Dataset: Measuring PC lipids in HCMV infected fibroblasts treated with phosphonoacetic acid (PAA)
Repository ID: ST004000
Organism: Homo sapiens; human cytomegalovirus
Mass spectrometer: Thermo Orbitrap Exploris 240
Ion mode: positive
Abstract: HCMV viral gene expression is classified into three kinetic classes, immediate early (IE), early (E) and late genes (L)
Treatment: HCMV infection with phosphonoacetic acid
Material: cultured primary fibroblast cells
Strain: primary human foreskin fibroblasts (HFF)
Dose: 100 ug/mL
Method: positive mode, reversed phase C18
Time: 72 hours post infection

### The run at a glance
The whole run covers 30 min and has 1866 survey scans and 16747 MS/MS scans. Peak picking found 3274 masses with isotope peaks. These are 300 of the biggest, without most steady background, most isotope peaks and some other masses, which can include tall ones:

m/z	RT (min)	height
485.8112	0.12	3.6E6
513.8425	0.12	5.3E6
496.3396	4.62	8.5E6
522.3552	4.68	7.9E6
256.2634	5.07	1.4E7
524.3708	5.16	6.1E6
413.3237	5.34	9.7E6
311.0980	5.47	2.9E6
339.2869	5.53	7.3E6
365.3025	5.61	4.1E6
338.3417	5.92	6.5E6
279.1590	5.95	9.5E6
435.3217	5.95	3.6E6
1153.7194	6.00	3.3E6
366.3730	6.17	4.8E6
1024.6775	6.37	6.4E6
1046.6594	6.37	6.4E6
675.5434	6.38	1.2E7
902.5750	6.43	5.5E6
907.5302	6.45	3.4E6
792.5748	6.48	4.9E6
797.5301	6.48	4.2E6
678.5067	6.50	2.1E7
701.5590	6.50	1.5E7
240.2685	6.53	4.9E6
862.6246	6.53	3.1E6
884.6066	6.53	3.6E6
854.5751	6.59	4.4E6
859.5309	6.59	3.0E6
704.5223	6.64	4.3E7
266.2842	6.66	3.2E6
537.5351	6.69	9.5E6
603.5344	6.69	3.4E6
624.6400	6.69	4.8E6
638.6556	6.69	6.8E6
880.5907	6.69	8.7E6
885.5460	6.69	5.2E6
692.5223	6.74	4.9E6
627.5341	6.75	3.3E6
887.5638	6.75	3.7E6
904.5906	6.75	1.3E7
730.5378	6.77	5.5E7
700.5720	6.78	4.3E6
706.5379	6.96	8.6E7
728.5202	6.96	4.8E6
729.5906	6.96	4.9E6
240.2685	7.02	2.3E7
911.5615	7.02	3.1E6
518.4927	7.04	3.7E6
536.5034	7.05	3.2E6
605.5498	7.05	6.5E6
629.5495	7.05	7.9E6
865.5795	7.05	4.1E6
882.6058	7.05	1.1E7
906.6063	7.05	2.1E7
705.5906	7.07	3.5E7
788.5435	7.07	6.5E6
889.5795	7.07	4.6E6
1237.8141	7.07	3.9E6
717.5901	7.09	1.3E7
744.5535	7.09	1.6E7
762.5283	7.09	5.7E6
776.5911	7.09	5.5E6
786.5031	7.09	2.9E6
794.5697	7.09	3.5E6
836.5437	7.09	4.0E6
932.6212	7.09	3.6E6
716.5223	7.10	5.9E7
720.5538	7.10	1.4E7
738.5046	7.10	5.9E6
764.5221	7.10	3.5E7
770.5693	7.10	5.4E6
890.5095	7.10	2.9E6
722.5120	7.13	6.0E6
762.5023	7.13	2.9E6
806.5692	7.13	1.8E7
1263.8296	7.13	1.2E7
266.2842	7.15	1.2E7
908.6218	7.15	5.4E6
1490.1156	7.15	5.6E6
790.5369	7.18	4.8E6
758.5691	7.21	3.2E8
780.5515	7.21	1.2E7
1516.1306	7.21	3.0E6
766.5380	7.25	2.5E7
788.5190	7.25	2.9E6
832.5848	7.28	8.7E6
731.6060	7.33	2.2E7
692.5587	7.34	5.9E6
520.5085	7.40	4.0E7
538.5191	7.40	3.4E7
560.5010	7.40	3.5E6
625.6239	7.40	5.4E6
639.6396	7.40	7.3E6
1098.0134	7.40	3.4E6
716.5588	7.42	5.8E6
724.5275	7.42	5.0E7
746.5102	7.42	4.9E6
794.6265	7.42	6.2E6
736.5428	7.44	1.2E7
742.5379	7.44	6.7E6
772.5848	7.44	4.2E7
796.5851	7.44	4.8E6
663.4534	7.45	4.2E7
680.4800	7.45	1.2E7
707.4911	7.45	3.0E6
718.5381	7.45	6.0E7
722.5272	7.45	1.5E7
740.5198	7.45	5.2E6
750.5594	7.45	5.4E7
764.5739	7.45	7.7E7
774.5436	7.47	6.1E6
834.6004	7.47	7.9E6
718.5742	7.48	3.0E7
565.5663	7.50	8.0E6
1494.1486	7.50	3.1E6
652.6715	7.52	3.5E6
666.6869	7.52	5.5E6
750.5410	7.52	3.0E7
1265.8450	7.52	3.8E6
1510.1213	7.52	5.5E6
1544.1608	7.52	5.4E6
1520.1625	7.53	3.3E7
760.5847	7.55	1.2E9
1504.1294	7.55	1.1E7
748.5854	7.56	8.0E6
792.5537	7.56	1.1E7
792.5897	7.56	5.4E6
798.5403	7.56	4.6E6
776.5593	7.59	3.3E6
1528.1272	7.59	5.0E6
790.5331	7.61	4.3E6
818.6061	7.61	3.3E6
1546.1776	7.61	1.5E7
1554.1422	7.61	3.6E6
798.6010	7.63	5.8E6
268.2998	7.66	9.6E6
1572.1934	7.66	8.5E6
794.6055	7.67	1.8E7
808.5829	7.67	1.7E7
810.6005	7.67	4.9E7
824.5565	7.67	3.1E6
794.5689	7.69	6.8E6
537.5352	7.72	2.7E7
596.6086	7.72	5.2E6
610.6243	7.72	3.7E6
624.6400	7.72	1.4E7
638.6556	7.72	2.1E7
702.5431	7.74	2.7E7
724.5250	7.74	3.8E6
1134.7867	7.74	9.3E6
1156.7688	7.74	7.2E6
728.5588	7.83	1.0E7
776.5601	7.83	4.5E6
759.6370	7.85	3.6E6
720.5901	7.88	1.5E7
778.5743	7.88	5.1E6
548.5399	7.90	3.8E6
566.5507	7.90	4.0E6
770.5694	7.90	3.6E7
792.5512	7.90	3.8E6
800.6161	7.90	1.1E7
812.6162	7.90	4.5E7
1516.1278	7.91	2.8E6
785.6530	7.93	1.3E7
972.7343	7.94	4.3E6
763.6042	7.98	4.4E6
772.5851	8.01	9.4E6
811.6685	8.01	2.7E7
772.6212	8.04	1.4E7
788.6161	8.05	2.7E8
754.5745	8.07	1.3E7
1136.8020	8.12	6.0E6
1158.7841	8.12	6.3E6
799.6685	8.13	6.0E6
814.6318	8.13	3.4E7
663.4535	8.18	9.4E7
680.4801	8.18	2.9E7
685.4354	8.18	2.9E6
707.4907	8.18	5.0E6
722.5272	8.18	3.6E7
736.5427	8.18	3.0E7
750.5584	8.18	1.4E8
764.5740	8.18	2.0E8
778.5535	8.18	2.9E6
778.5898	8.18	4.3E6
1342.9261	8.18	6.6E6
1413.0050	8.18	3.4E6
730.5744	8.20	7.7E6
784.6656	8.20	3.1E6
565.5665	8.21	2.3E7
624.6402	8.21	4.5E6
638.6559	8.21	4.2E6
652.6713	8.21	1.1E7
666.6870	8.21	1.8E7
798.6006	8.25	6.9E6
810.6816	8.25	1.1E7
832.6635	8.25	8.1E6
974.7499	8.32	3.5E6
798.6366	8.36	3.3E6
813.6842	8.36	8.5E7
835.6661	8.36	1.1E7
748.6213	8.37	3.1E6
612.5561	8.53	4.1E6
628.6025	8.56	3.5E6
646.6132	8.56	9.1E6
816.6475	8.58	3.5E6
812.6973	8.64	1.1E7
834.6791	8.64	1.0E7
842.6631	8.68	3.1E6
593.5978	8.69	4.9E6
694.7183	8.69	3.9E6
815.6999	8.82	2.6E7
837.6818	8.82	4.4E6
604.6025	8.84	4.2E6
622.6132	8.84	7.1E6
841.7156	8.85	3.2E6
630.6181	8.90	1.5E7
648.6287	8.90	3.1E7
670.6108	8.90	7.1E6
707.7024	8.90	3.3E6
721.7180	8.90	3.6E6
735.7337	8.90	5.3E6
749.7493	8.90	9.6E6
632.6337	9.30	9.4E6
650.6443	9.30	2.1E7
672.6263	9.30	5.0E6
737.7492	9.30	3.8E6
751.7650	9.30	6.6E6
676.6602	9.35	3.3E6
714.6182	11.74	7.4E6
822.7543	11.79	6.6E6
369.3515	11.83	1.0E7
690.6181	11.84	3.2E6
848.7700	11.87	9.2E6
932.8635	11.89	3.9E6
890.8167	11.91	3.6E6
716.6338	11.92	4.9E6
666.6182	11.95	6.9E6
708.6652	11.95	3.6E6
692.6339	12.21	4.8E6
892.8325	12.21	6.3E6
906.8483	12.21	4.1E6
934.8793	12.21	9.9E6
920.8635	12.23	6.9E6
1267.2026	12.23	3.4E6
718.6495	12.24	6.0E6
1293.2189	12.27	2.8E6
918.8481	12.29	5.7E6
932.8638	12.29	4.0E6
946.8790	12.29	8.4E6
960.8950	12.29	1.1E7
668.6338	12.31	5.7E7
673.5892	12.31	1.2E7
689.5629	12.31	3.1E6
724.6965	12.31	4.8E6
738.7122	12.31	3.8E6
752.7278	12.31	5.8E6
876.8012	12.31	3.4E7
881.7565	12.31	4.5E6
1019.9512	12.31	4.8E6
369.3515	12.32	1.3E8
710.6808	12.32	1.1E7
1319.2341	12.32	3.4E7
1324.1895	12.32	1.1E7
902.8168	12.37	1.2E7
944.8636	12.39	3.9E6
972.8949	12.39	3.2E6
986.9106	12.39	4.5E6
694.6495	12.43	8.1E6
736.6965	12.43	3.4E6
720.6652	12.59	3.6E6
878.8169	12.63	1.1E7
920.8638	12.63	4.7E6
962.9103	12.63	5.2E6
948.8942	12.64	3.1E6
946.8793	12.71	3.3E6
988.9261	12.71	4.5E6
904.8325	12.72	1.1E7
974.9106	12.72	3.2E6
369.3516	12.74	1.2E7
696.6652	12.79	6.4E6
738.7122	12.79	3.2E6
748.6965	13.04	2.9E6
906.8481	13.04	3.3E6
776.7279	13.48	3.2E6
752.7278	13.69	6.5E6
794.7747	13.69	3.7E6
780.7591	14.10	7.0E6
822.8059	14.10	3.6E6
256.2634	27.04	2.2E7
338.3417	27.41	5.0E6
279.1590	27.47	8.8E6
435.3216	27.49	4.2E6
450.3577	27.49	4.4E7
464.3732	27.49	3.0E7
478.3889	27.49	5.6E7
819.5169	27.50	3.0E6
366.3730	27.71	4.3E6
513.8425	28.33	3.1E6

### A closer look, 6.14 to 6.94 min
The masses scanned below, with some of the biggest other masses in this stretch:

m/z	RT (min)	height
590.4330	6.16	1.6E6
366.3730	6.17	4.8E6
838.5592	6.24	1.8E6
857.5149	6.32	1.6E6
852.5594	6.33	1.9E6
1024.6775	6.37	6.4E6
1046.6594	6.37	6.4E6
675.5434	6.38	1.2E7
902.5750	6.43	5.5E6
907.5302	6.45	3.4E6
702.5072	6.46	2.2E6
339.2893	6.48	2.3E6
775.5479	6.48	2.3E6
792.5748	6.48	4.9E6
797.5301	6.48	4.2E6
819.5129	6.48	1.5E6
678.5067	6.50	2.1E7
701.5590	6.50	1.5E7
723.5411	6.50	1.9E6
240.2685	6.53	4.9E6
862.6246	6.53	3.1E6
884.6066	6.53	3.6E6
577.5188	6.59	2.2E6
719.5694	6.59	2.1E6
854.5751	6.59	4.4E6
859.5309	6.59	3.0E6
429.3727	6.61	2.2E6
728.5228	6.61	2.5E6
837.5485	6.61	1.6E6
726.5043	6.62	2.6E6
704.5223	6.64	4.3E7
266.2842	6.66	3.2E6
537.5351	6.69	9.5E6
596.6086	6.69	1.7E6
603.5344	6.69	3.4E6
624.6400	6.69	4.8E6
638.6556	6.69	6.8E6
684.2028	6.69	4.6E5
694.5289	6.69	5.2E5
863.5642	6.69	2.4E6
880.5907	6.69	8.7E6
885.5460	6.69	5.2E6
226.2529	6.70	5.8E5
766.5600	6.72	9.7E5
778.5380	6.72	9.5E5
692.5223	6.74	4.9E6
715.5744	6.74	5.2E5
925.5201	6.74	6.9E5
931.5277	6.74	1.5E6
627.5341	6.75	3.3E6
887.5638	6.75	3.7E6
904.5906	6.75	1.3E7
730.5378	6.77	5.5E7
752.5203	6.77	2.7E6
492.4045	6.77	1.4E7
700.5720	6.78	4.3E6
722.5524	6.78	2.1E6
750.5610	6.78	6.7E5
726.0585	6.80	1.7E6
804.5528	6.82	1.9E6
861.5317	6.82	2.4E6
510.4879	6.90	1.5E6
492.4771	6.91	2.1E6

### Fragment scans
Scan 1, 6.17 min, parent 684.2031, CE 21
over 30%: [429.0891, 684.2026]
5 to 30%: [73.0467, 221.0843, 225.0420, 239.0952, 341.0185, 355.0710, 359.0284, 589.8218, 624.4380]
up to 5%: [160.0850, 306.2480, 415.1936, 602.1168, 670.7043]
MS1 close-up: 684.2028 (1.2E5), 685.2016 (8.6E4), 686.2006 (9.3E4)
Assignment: Reads as siloxane background ion. (p = 0.95)

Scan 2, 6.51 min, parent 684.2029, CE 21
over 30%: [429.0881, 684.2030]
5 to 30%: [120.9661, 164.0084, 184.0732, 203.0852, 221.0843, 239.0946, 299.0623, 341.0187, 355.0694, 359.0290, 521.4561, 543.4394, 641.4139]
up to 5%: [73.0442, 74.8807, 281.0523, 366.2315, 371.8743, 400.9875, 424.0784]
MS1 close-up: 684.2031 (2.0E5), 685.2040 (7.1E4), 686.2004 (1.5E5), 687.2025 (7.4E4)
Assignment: Reads as siloxane background ion. This scan alone may not settle the call. (p = 0.93)

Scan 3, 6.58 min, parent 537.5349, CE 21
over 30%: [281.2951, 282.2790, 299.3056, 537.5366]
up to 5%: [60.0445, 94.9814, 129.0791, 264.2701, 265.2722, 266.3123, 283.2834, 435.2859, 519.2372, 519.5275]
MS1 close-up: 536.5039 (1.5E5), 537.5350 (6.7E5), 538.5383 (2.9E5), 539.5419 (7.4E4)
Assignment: Tentatively N-[2-(hexadecanoylamino)ethyl]hexadecanamide, CCCCCCCCCCCCCCCC(=O)NCCNC(=O)CCCCCCCCCCCCCCC or a related isomer (C34H68N2O2, [M+H]+). (p = 0.50). Likely class: Fatty Acyls.
Possible structures for C34H68N2O2 [M+H]+ (probability): N-[2-(hexadecanoylamino)ethyl]hexadecanamide, CCCCCCCCCCCCCCCC(=O)NCCNC(=O)CCCCCCCCCCCCCCC: 0.39; none of these: 0.61

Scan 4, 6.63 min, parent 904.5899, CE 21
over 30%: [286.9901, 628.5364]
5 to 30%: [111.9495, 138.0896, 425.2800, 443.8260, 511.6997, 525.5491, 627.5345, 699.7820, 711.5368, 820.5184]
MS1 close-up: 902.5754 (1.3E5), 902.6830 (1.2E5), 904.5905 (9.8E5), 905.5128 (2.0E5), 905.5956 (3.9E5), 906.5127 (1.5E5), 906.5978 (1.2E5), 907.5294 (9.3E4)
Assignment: Ion formula probably C47H87NO13P+. (p = 0.65)

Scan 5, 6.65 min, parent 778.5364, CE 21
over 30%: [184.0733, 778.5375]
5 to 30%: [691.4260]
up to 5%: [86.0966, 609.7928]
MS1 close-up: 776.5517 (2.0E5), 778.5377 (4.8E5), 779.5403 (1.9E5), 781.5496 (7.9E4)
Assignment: Ion C44H77NO8P+, likely [M+H]+ of C44H76NO8P; structure open. (p = 0.81)

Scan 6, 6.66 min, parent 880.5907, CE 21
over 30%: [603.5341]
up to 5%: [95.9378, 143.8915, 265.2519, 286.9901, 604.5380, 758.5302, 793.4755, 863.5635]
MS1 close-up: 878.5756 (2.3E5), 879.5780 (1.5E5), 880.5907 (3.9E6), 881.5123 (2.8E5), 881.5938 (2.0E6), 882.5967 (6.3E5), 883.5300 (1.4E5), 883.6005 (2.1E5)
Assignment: Lipid: PI 36:2 (C45H83O13P, [M+NH4]+).

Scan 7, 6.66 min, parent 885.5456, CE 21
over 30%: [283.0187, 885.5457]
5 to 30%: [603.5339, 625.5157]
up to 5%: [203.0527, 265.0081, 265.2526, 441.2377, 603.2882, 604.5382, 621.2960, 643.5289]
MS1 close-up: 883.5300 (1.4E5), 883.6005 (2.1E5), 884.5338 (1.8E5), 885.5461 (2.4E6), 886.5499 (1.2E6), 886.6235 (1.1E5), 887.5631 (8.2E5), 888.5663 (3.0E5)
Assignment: Comes out with scan 6, and the two masses fit one molecule, C45H83O13P, as [M+NH4]+ there and [M+Na]+ here. The ion is then C45H83NaO13P+.

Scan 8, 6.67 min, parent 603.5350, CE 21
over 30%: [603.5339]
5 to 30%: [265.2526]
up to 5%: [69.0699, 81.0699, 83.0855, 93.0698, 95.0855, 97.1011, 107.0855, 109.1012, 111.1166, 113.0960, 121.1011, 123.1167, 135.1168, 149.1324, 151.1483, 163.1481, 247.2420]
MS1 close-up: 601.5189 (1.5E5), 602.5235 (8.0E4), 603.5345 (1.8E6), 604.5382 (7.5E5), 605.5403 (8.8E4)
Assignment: Appears at about the same time as scan 6, whose fragments include this mass, so it may be a piece broken off in the ion source. Going by this scan only: Composition C39H71O4+; not identified further. (p = 1.00) Likely class: Glycerolipids.

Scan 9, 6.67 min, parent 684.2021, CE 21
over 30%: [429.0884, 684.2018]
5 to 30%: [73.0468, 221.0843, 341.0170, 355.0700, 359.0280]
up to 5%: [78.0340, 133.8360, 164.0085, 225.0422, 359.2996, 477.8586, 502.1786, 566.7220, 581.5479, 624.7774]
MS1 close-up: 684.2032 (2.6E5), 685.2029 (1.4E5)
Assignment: Reads as siloxane background ion. (p = 0.95)

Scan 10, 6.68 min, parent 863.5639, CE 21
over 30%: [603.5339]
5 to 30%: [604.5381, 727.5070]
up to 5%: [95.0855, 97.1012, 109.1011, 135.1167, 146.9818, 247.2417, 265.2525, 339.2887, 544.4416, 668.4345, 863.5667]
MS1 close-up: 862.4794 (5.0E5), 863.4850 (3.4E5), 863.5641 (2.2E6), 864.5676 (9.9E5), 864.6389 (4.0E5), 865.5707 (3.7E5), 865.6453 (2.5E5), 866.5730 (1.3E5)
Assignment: Elutes with scan 6, and together they fit one molecule, C45H83O13P, as [M+NH4]+ there and [M+H]+ here. So this ion is probably C45H84O13P+.

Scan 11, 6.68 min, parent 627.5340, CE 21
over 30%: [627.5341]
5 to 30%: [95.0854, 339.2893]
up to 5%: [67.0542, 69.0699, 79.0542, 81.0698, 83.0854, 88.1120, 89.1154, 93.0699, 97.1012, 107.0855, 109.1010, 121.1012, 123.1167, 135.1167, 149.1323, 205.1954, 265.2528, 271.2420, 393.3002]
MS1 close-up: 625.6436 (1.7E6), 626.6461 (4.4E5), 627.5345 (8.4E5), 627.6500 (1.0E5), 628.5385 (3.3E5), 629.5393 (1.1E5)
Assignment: Ion C41H71O4+, likely [M+H-H2O]+ of C41H72O5; structure open. (p = 0.98) Likely class: Glycerolipids.

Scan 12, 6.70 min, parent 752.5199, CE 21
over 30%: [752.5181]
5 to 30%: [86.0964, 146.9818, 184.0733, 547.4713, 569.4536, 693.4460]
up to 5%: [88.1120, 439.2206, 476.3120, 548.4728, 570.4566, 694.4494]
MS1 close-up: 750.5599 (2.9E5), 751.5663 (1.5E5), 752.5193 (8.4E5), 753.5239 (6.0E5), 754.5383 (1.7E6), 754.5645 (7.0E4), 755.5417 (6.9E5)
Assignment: Mass differences fit C3H9N to 693.4460. Assigned ions: 693.4460 C37H67NaO8P+, 547.4713 C35H63O4+, 146.9818 C2H5NaO4P+, 88.1120 C5H14N+, 86.0964 C5H12N+. Ion C40H76NNaO8P+, likely [M+Na]+ of C40H76NO8P; structure open. (p = 0.82) Likely class: Glycerophospholipids.

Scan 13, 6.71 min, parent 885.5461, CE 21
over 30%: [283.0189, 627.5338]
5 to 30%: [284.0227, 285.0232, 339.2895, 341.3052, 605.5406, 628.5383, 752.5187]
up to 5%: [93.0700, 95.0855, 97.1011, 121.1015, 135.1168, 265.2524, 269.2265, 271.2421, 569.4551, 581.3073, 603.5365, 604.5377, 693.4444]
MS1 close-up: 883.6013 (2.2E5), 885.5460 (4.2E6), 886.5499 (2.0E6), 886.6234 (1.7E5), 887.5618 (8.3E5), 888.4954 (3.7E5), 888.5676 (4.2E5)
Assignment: Appears at about the same time as scan 6, and together they fit one molecule, C45H83O13P, as [M+NH4]+ there and [M+Na]+ here. Tentatively the lipid PI 36:2 (C45H83O13P, [M+Na]+). (p = 0.60)

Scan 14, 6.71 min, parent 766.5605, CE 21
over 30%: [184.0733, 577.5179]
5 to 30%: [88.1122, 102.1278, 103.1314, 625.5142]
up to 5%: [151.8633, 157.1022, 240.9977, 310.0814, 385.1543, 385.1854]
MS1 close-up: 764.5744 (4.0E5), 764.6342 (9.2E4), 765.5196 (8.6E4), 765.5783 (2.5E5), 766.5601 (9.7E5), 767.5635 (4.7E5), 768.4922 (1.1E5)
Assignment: Composition C40H81NO10P+; not identified further. (p = 0.94) Likely class: Glycerophospholipids.

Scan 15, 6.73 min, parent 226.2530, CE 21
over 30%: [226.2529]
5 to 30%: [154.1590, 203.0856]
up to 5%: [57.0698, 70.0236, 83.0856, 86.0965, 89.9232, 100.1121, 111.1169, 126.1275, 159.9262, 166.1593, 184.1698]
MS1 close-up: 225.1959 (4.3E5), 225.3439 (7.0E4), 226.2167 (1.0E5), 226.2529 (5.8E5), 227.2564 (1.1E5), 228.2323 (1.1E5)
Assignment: Fragments: 154.1590 C10H20N+, 126.1275 C8H16N+. Ion formula probably C15H32N+. (p = 0.86)

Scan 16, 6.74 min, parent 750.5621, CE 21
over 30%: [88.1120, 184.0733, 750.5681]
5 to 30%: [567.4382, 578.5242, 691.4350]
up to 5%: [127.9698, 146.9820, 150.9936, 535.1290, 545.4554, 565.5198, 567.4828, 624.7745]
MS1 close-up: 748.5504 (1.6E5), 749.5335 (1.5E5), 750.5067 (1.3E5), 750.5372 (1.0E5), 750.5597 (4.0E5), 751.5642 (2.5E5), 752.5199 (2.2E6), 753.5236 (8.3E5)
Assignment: Candidate ion formulas, none certain: C38H82NNaO9P+, score 0.24. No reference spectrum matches.

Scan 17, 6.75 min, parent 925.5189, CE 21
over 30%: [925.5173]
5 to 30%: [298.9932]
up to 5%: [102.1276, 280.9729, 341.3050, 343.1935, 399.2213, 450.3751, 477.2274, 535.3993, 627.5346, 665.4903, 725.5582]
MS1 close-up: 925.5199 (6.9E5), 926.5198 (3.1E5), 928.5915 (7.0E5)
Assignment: Elutes with scan 4, and together they fit one molecule, C47H83O13P, as [M+NH4]+ there and [M+K]+ here. Probably PI 38:4, C47H83O13P, as [M+K]+. This ion alone may not settle the call. (p = 0.88)

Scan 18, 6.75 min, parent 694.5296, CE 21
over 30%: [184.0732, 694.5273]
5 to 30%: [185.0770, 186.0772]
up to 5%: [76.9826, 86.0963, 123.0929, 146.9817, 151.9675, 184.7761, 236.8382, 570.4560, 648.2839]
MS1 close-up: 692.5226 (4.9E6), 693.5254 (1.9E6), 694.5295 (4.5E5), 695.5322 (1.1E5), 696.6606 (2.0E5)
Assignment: [M+H]+ of PC 29:0, C37H74NO8P. The selected precursor is its M+2 isotope peak. (p = 0.92)

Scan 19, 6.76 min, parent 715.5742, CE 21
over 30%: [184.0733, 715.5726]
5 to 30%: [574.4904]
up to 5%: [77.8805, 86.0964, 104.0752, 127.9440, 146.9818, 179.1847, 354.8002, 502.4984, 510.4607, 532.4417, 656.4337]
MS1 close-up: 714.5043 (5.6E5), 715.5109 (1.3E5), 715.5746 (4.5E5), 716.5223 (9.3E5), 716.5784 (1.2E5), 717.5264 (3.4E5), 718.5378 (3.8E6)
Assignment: Probably SM 35:2;O2, C40H79N2O6P, as [M+H]+. (p = 0.87)

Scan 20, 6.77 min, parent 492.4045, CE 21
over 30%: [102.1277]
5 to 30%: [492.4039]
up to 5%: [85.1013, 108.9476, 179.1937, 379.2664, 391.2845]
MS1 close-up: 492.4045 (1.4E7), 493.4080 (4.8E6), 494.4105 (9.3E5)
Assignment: Tentatively CCCCCCNC(=O)CCC(C)C1CCC2C3C(O)CC4CC(O)CCC4(C)C3CC(O)C12C (C30H53NO4, [M+H]+). (p = 0.51).
Possible structures for C30H53NO4 [M+H]+ (probability): CCCCCCNC(=O)CCC(C)C1CCC2C3C(O)CC4CC(O)CCC4(C)C3CC(O)C12C: 0.51; CCCCCCNC(=O)CCC(C)C1CCC2C3C(O)C(O)C4CC(O)CCC4(C)C3CCC12C (in silico): 0.04; none of these: 0.45

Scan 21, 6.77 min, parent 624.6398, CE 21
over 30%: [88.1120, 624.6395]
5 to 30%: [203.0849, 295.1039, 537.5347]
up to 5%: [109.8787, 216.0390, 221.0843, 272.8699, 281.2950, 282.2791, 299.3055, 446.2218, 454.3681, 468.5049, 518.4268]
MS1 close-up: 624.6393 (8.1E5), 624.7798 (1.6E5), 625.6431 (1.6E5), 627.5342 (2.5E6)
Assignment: Candidate ion formulas, none certain: C39H82N3O2+, score 0.45. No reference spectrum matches.

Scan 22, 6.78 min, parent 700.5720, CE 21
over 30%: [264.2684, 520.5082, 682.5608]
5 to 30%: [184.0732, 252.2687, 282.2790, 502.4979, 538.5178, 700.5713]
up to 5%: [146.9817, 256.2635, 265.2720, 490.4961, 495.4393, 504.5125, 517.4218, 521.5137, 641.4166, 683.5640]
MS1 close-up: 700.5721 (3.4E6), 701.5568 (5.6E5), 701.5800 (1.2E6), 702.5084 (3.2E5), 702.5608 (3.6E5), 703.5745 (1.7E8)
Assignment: Fragments: 682.5608 C40H76NO7+, 520.5082 C34H66NO2+, 264.2684 C18H34N+. HexCer 18:1;O2/16:0, C40H77NO8, [M+H]+; hexosylceramide by its class-specific fragments.

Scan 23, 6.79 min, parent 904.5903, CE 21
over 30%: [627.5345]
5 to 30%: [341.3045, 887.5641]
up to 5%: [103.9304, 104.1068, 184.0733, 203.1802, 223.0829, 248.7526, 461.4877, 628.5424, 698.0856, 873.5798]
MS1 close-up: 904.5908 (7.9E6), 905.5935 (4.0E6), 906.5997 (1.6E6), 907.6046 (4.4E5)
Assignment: Appears at about the same time as scan 17, and together they fit one molecule, C47H83O13P, as [M+K]+ there and [M+NH4]+ here. Level 3: PI 38:4 | C47H83O13P | [M+NH4]+.

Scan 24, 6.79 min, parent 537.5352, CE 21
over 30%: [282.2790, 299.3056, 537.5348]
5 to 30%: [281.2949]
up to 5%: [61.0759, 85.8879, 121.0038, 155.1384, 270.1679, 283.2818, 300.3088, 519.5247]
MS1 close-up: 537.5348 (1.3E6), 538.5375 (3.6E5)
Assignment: Tentatively N-[2-(hexadecanoylamino)ethyl]hexadecanamide, CCCCCCCCCCCCCCCC(=O)NCCNC(=O)CCCCCCCCCCCCCCC or a related isomer (C34H68N2O2, [M+H]+). (p = 0.50). Likely class: Fatty Acyls.
Possible structures for C34H68N2O2 [M+H]+ (probability): N-[2-(hexadecanoylamino)ethyl]hexadecanamide, CCCCCCCCCCCCCCCC(=O)NCCNC(=O)CCCCCCCCCCCCCCC: 0.39; none of these: 0.61

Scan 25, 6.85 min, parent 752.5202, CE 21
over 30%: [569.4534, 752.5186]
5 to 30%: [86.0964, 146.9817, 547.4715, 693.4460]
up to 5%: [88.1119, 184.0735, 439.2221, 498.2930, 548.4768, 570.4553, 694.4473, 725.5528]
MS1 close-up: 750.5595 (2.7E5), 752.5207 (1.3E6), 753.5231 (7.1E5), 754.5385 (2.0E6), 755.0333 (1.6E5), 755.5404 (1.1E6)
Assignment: Mass differences fit C3H9N to 693.4460. Ion C40H76NNaO8P+, likely [M+Na]+ of C40H76NO8P; structure open. (p = 0.82) Likely class: Glycerophospholipids.

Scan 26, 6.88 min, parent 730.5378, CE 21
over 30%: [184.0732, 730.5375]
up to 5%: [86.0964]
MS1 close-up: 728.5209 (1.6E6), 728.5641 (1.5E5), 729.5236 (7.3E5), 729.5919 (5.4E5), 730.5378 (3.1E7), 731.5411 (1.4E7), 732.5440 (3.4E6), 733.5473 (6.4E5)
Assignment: Appears at about the same time as scan 12, and the two masses fit one molecule, C40H76NO8P, as [M+Na]+ there and [M+H]+ here. That would make the ion C40H77NO8P+.

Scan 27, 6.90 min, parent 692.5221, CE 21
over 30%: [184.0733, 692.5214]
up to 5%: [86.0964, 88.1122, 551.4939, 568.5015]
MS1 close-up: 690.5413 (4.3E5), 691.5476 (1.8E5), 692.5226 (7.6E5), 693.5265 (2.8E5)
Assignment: [M+H]+ of PC 29:0, C37H74NO8P (rule-based lipid annotation).

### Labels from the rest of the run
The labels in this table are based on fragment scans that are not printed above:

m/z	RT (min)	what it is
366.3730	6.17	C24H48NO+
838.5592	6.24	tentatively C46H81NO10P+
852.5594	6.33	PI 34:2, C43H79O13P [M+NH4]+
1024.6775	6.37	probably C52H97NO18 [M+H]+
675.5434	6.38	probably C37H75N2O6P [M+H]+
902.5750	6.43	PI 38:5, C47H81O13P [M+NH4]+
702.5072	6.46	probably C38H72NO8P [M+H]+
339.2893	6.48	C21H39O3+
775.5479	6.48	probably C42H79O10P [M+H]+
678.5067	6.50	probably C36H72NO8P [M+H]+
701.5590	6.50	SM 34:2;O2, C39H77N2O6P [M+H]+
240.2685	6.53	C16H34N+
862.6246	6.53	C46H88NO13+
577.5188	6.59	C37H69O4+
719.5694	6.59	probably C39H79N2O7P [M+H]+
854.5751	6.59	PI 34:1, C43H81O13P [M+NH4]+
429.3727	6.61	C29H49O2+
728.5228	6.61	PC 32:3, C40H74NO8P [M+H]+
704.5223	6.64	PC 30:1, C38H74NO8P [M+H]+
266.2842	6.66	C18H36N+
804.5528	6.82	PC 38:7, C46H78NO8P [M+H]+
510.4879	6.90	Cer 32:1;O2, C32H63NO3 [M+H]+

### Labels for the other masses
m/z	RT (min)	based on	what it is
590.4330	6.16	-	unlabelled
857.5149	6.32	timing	probably [M+Na]+ of the molecule that gives 852.5594 (PI 34:2)
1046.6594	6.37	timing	probably [M+Na]+ of the molecule that gives 1024.6775 (C52H97NO18)
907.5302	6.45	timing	probably [M+Na]+ of the molecule that gives 902.5750 (PI 38:5)
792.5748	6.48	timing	probably [M+NH4]+ of the molecule that gives 775.5479 (C42H79O10P)
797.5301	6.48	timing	probably [M+Na]+ of the molecule that gives 775.5479 (C42H79O10P)
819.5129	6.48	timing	probably [M+2Na-H]+ of the molecule that gives 775.5479 (C42H79O10P)
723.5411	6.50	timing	probably [M+Na]+ of the molecule that gives 701.5590 (SM 34:2;O2)
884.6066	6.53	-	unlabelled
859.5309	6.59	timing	probably [M+Na]+ of the molecule that gives 854.5751 (PI 34:1)
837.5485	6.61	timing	probably [M+H]+ of the molecule that gives 854.5751 (PI 34:1)
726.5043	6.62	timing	probably [M+Na]+ of the molecule that gives 704.5223 (PC 30:1)
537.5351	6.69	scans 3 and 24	tentatively N-[2-(hexadecanoylamino)ethyl]hexadecanamide or an isomer, C34H68N2O2 [M+H]+, usually a lab contaminant
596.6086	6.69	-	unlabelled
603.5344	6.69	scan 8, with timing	C39H71O4+, probably an in-source fragment of the molecule that gives 880.5907 (PI 36:2)
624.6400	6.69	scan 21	unlabelled
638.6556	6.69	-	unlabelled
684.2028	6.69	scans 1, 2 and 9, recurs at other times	probably a siloxane background ion (perhaps background, or a peak's tail)
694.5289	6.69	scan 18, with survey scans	probably an isotope peak of 692.5223
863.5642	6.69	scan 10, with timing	probably [M+H]+ of the molecule that gives 880.5907 (PI 36:2)
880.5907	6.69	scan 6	PI 36:2, C45H83O13P [M+NH4]+
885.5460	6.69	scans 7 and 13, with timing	probably [M+Na]+ of the molecule that gives 880.5907 (PI 36:2)
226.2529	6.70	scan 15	tentatively C15H32N+
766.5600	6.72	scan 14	C40H81NO10P+
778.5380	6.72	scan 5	probably C44H76NO8P [M+H]+
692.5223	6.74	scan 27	PC 29:0, C37H74NO8P [M+H]+
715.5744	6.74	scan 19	likely SM 35:2;O2, C40H79N2O6P [M+H]+
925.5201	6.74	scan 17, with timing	probably [M+K]+ of the molecule that gives 904.5906 (PI 38:4)
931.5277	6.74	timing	probably [M+2Na-H]+ of the molecule that gives 904.5906 (PI 38:4)
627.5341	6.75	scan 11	probably C41H72O5 [M+H-H2O]+
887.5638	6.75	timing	probably [M+H]+ of the molecule that gives 904.5906 (PI 38:4)
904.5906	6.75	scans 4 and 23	PI 38:4, C47H83O13P [M+NH4]+
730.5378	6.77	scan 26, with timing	probably [M+H]+ of the molecule that gives 752.5203 (C40H76NO8P)
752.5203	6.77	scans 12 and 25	probably C40H76NO8P [M+Na]+
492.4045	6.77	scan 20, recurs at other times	tentatively CCCCCCNC(=O)CCC(C)C1CCC2C3C(O)CC4CC(O)CCC4(C)C3CC(O)C12C, C30H53NO4 [M+H]+ (perhaps background, or a peak's tail)
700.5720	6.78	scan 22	HexCer 18:1;O2/16:0, C40H77NO8 [M+H]+
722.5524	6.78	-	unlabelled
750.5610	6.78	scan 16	unlabelled
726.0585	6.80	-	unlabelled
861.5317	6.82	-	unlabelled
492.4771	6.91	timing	probably [M+H-H2O]+ of the molecule that gives 510.4879 (Cer 32:1;O2)

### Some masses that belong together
- At 6.33 min, 2 masses probably come from one molecule, PI 34:2 (C43H79O13P): 852.5594 [M+NH4]+ and 857.5149 [M+Na]+.
- At 6.37 min, 2 masses probably come from one molecule, C52H97NO18: 1024.6775 [M+H]+ and 1046.6594 [M+Na]+.
- At 6.43 min, 2 masses probably come from one molecule, PI 38:5 (C47H81O13P): 902.5750 [M+NH4]+ and 907.5302 [M+Na]+.
- At 6.48 min, 4 masses probably come from one molecule, C42H79O10P: 775.5479 [M+H]+, 797.5301 [M+Na]+, 792.5748 [M+NH4]+ and 819.5129 [M+2Na-H]+.
- At 6.50 min, 2 masses probably come from one molecule, SM 34:2;O2 (C39H77N2O6P): 701.5590 [M+H]+ and 723.5411 [M+Na]+.
- At 6.59 min, 3 masses probably come from one molecule, PI 34:1 (C43H81O13P): 854.5751 [M+NH4]+, 837.5485 [M+H]+ and 859.5309 [M+Na]+.
- At 6.64 min, 2 masses probably come from one molecule, PC 30:1 (C38H74NO8P): 704.5223 [M+H]+ and 726.5043 [M+Na]+.
- At 6.69 min, 4 masses probably come from one molecule, PI 36:2 (C45H83O13P): 880.5907 [M+NH4]+, 863.5642 [M+H]+, 885.5460 [M+Na]+ and 603.5344 fragment.
- At 6.75 min, 4 masses probably come from one molecule, PI 38:4 (C47H83O13P): 904.5906 [M+NH4]+, 887.5638 [M+H]+, 925.5201 [M+K]+ and 931.5277 [M+2Na-H]+.
- At 6.77 min, 2 masses probably come from one molecule, C40H76NO8P: 752.5203 [M+Na]+ and 730.5378 [M+H]+.
- At 6.90 min, 2 masses probably come from one molecule, Cer 32:1;O2 (C32H63NO3): 510.4879 [M+H]+ and 492.4771 [M+H-H2O]+.